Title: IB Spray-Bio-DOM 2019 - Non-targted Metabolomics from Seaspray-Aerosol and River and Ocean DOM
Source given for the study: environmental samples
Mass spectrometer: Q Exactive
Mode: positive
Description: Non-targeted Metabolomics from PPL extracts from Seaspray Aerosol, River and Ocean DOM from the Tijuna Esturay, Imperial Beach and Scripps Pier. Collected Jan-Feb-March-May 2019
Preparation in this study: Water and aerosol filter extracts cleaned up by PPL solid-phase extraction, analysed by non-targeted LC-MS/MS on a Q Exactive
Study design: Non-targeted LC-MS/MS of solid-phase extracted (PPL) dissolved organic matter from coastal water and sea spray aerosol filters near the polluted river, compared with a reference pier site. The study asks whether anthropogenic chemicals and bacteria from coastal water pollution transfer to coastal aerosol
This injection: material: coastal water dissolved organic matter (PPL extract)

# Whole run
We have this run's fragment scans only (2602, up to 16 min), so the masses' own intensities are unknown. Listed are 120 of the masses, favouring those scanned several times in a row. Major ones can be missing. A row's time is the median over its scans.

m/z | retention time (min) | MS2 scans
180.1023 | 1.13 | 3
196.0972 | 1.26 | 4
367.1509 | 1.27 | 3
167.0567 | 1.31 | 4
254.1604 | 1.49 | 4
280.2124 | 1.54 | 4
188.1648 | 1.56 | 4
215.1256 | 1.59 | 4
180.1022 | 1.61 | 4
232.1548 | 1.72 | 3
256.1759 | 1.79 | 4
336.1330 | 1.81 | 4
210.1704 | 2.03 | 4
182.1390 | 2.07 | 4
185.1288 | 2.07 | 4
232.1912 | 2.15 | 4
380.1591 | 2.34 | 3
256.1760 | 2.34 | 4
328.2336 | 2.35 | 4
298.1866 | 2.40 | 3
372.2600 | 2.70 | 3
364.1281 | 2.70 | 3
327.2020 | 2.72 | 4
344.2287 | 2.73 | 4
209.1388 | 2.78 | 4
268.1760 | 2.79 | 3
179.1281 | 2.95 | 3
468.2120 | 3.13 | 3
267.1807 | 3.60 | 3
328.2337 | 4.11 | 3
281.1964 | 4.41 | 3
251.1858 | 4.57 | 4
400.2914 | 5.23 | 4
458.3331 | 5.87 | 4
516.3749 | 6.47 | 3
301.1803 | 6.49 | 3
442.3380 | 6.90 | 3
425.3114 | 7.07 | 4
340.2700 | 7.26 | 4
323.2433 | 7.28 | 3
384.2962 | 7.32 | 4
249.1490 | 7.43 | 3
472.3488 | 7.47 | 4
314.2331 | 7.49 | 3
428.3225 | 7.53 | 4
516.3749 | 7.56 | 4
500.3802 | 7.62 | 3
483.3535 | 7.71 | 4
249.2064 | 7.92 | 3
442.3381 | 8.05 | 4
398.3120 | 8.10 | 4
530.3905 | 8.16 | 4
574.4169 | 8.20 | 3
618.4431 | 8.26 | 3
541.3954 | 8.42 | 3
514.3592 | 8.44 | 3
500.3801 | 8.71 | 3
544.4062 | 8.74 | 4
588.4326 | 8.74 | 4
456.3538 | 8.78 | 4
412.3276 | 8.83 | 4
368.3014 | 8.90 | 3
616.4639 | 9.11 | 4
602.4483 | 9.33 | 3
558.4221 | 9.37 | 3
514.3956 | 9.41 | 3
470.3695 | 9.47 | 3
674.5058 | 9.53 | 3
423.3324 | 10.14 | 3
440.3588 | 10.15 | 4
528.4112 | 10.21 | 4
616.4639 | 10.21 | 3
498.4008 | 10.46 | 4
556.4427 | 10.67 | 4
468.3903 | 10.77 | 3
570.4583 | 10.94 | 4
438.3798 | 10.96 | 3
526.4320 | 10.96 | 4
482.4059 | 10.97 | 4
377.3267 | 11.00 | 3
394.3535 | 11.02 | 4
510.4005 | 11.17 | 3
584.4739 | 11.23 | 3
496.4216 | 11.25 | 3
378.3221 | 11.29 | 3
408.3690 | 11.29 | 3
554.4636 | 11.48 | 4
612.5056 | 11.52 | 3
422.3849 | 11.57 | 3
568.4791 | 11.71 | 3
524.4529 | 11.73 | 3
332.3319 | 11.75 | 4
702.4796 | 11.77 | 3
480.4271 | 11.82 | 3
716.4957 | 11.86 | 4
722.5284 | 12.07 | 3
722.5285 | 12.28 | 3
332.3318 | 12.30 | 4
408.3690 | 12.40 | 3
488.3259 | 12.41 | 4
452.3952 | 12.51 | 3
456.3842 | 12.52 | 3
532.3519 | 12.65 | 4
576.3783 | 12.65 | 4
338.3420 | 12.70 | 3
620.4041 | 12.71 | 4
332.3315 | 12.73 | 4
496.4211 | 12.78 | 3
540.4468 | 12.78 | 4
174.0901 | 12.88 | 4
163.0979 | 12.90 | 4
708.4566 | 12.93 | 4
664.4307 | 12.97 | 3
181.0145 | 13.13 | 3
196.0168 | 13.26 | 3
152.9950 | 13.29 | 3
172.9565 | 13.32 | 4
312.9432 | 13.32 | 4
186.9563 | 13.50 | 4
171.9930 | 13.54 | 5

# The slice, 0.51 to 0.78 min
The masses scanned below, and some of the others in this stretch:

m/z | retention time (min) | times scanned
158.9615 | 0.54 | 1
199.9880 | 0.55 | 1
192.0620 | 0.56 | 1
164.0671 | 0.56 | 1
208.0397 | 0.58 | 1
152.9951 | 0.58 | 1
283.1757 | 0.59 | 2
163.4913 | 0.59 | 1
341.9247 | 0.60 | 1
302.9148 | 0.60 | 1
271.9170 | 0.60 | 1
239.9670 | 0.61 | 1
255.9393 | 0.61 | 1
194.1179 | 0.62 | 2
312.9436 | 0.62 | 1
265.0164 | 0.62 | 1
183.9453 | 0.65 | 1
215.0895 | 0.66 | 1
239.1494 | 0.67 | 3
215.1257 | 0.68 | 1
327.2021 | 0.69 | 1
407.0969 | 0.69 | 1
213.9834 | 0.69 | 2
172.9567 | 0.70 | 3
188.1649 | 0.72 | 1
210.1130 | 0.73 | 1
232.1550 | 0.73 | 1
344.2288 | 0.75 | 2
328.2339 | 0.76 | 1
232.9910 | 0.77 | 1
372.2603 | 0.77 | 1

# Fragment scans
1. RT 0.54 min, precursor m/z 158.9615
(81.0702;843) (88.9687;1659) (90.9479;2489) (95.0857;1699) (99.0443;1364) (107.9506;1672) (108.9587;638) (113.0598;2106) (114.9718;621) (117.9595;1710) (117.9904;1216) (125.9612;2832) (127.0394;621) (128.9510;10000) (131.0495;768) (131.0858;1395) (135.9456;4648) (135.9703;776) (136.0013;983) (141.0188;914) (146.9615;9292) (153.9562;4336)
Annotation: Likely salt cluster ion.

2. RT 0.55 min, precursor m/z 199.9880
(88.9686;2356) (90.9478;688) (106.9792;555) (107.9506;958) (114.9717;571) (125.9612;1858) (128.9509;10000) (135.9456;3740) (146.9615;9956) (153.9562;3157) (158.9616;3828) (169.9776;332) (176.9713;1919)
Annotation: Likely inorganic or metal-containing ion.

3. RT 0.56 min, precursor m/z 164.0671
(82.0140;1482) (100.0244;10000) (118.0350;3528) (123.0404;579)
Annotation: Likely magnesium adduct ion: MgC6H10N3O+.

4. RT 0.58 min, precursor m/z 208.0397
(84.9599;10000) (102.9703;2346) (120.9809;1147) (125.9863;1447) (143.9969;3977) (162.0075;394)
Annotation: Likely calcium adduct ion: CaC7H10N3O2+.

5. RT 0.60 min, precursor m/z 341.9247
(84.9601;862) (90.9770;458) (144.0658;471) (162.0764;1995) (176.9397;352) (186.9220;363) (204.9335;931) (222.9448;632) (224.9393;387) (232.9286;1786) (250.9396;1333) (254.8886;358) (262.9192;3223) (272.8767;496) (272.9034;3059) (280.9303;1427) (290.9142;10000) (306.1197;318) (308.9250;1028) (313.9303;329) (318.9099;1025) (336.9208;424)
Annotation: Likely inorganic or metal-containing ion.

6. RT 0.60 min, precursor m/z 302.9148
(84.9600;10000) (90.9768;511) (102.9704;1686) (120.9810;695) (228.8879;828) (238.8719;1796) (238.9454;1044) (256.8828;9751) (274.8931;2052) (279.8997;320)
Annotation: Likely inorganic or metal-containing ion.

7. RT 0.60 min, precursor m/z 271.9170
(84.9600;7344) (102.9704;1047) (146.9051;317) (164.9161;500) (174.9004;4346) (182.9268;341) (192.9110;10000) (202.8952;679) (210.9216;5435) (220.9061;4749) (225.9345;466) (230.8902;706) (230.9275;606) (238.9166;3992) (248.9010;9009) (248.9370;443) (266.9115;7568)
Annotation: Likely inorganic or metal-containing ion.

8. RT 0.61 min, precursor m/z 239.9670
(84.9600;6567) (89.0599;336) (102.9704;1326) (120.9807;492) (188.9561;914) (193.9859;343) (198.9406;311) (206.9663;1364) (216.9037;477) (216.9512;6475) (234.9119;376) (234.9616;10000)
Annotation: Likely inorganic or metal-containing ion.

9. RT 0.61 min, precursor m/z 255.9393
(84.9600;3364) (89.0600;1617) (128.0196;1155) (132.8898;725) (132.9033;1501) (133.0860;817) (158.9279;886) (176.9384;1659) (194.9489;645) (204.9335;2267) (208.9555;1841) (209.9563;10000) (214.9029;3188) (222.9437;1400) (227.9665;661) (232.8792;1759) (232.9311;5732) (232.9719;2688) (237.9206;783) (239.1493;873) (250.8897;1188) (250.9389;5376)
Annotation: Likely inorganic or metal-containing ion.

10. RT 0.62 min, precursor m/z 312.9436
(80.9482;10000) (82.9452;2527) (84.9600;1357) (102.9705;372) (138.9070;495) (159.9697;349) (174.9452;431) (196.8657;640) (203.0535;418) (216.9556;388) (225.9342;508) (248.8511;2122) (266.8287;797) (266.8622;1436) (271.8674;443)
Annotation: Likely inorganic or metal-containing ion.

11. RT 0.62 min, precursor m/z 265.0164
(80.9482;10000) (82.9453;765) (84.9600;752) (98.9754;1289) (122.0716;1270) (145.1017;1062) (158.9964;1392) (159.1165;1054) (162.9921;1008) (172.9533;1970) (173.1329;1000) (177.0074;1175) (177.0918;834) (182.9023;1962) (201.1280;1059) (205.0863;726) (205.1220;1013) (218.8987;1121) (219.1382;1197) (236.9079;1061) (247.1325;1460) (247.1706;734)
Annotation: Likely inorganic or metal-containing ion. A better scan would help confirm this.

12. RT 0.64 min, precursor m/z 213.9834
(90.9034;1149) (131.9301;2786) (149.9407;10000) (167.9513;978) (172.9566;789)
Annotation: Likely inorganic or metal-containing ion.

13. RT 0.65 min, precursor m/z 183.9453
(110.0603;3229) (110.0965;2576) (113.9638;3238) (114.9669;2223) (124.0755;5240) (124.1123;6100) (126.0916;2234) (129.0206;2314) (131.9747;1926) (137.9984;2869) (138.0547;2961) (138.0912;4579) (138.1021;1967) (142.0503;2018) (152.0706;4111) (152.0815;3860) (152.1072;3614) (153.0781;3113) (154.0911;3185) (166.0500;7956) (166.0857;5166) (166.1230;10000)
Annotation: Unassigned.

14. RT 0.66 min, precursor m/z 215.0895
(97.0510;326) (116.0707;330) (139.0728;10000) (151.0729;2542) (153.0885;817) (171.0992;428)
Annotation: C8H16NaO5+; most likely C8H16O5 as [M+Na]+. No structure assigned.
Peak formulas, by exact mass: 139.0728 C6H12NaO2+ loss of C2H4O3; 151.0729 C7H12NaO2+ loss of CH2O2 + H2O; 153.0885 C7H14NaO2+ loss of CH2O3; 171.0992 C7H16NaO3+ loss of CO2

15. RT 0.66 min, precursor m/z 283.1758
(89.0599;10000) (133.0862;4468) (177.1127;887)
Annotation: Level 2: Hexaethylene glycol | C12H26O7 | [M+H]+ | O(CCO)CCOCCOCCOCCOCCO.
Peak formulas, by exact mass: 89.0599 C4H9O2+ (piece *CCOCCO); 177.1127 C8H17O4+ (piece *CCOCCOCCOCCO)

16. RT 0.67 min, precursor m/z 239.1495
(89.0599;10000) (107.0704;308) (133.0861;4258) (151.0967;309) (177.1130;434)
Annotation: [M+H]+ of C10H22O6; best candidate, uncertain: pentaethylene glycol, OCCOCCOCCOCCOCCO.
Peak formulas, by exact mass: 89.0599 C4H9O2+; 177.1130 C8H17O4+ loss of C2H6O2
Structure candidates for C10H22O6 [M+H]+, most likely first: pentaethylene glycol, OCCOCCOCCOCCOCCO, p=0.70; none of these, p=0.30

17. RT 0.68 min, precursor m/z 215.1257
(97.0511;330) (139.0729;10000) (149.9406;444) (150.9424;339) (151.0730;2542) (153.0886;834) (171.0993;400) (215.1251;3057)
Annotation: [M+H]+ of C7H14N6O2; a weak lead is 2-N,4-N-bis(methoxymethyl)-1,3,5-triazine-2,4,6-triamine, COCNc1nc(N)nc(NCOC)n1 or something close to it.

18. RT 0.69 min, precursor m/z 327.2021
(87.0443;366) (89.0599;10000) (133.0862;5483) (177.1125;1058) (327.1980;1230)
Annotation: Composition C14H31O8+; not identified further.
Peak formulas, by exact mass: 89.0599 C4H9O2+; 177.1125 C8H17O4+

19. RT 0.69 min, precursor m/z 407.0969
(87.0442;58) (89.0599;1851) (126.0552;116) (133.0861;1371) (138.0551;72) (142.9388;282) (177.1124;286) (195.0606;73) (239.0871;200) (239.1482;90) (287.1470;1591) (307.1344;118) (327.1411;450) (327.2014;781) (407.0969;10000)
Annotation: Losses from the precursor: SO3 to 327.1411. Low-mass fragments fit 126.0552 C6H8NO2+, 89.0599 C4H9O2+. Often a marker: 89.0599 (polyethylene glycol unit); isomers are possible.

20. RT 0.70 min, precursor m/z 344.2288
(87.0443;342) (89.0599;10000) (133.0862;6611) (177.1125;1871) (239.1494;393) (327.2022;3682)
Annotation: [M+NH4]+ of C14H30O8: heptaethylene glycol, OCCOCCOCCOCCOCCOCCOCCO, or an isomer much like it.
Peak formulas, by exact mass: 89.0599 C4H9O2+; 177.1125 C8H17O4+; 327.2022 C14H31O8+ loss of NH3
Structure candidates for C14H30O8 [M+NH4]+, most likely first: heptaethylene glycol, OCCOCCOCCOCCOCCOCCOCCO, p=0.48; none of these, p=0.52

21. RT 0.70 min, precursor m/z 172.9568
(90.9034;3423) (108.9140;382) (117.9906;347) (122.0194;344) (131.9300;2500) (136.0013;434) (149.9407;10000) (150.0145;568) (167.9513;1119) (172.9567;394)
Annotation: Likely inorganic or metal-containing ion.

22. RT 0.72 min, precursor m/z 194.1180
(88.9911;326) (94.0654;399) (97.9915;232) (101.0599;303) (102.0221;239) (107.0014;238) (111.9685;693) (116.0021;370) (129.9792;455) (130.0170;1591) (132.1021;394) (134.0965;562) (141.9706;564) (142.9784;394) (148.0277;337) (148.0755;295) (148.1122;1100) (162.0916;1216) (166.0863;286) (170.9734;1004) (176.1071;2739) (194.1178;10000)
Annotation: Composition C11H16NO2+; not identified further.
Peak formulas, by exact mass: 94.0654 C6H8N+; 101.0599 C5H9O2+ loss of C6H7N; 134.0965 C9H12N+ loss of C2H4O2; 148.0755 C9H10NO+ loss of C2H6O; 148.1122 C10H14N+ loss of CH2O2; 162.0916 C10H12NO+ loss of CH4O; 166.0863 C9H12NO2+ loss of C2H4; 176.1071 C11H14NO+ loss of H2O; 194.1178 C11H16NO2+ precursor

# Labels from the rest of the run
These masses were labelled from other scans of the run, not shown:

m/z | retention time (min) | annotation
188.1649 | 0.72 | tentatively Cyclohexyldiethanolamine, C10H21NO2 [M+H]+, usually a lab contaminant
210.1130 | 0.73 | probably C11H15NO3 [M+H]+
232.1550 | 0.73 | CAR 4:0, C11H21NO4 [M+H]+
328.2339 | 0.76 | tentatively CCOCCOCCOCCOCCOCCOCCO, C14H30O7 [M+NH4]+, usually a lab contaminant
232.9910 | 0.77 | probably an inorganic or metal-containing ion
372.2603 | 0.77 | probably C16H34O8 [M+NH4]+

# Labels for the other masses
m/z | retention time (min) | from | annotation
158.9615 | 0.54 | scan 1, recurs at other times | probably a salt cluster ion (perhaps background, or a peak's tail)
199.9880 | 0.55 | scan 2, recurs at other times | probably an inorganic or metal-containing ion (perhaps background, or a peak's tail)
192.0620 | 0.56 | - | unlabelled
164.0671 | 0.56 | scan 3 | probably a magnesium adduct ion
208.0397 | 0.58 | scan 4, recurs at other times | probably a calcium adduct ion (perhaps background, or a peak's tail)
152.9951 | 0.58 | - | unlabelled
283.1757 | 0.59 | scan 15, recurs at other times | putatively Hexaethylene glycol, C12H26O7 [M+H]+, usually a lab contaminant (perhaps background, or a peak's tail)
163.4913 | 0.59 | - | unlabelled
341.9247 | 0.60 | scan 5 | probably an inorganic or metal-containing ion
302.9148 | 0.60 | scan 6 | probably an inorganic or metal-containing ion
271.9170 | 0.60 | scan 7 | probably an inorganic or metal-containing ion
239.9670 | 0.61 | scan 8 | probably an inorganic or metal-containing ion
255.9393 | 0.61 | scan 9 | probably an inorganic or metal-containing ion
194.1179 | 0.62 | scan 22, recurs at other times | C11H16NO2+ (perhaps background, or a peak's tail)
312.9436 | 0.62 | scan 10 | probably an inorganic or metal-containing ion
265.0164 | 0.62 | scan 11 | probably an inorganic or metal-containing ion
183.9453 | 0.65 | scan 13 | unlabelled
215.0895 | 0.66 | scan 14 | probably C8H16O5 [M+Na]+
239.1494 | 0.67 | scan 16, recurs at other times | tentatively pentaethylene glycol, C10H22O6 [M+H]+, usually a lab contaminant (perhaps background, or a peak's tail)
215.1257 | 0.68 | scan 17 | tentatively 2-N,4-N-bis(methoxymethyl)-1,3,5-triazine-2,4,6-triamine or an isomer, C7H14N6O2 [M+H]+, usually a lab contaminant
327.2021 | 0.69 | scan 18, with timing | probably [M+H]+ of the molecule that gives 344.2288 (heptaethylene glycol or an isomer), usually a lab contaminant
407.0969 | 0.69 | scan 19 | unlabelled
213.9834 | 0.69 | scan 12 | probably an inorganic or metal-containing ion
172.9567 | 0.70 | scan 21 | probably an inorganic or metal-containing ion
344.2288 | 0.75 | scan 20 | heptaethylene glycol or an isomer, C14H30O8 [M+NH4]+, usually a lab contaminant

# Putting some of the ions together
- At 0.75 min, 2 masses probably come from one molecule, heptaethylene glycol or an isomer (C14H30O8), usually a lab contaminant: 344.2288 [M+NH4]+ and 327.2021 [M+H]+.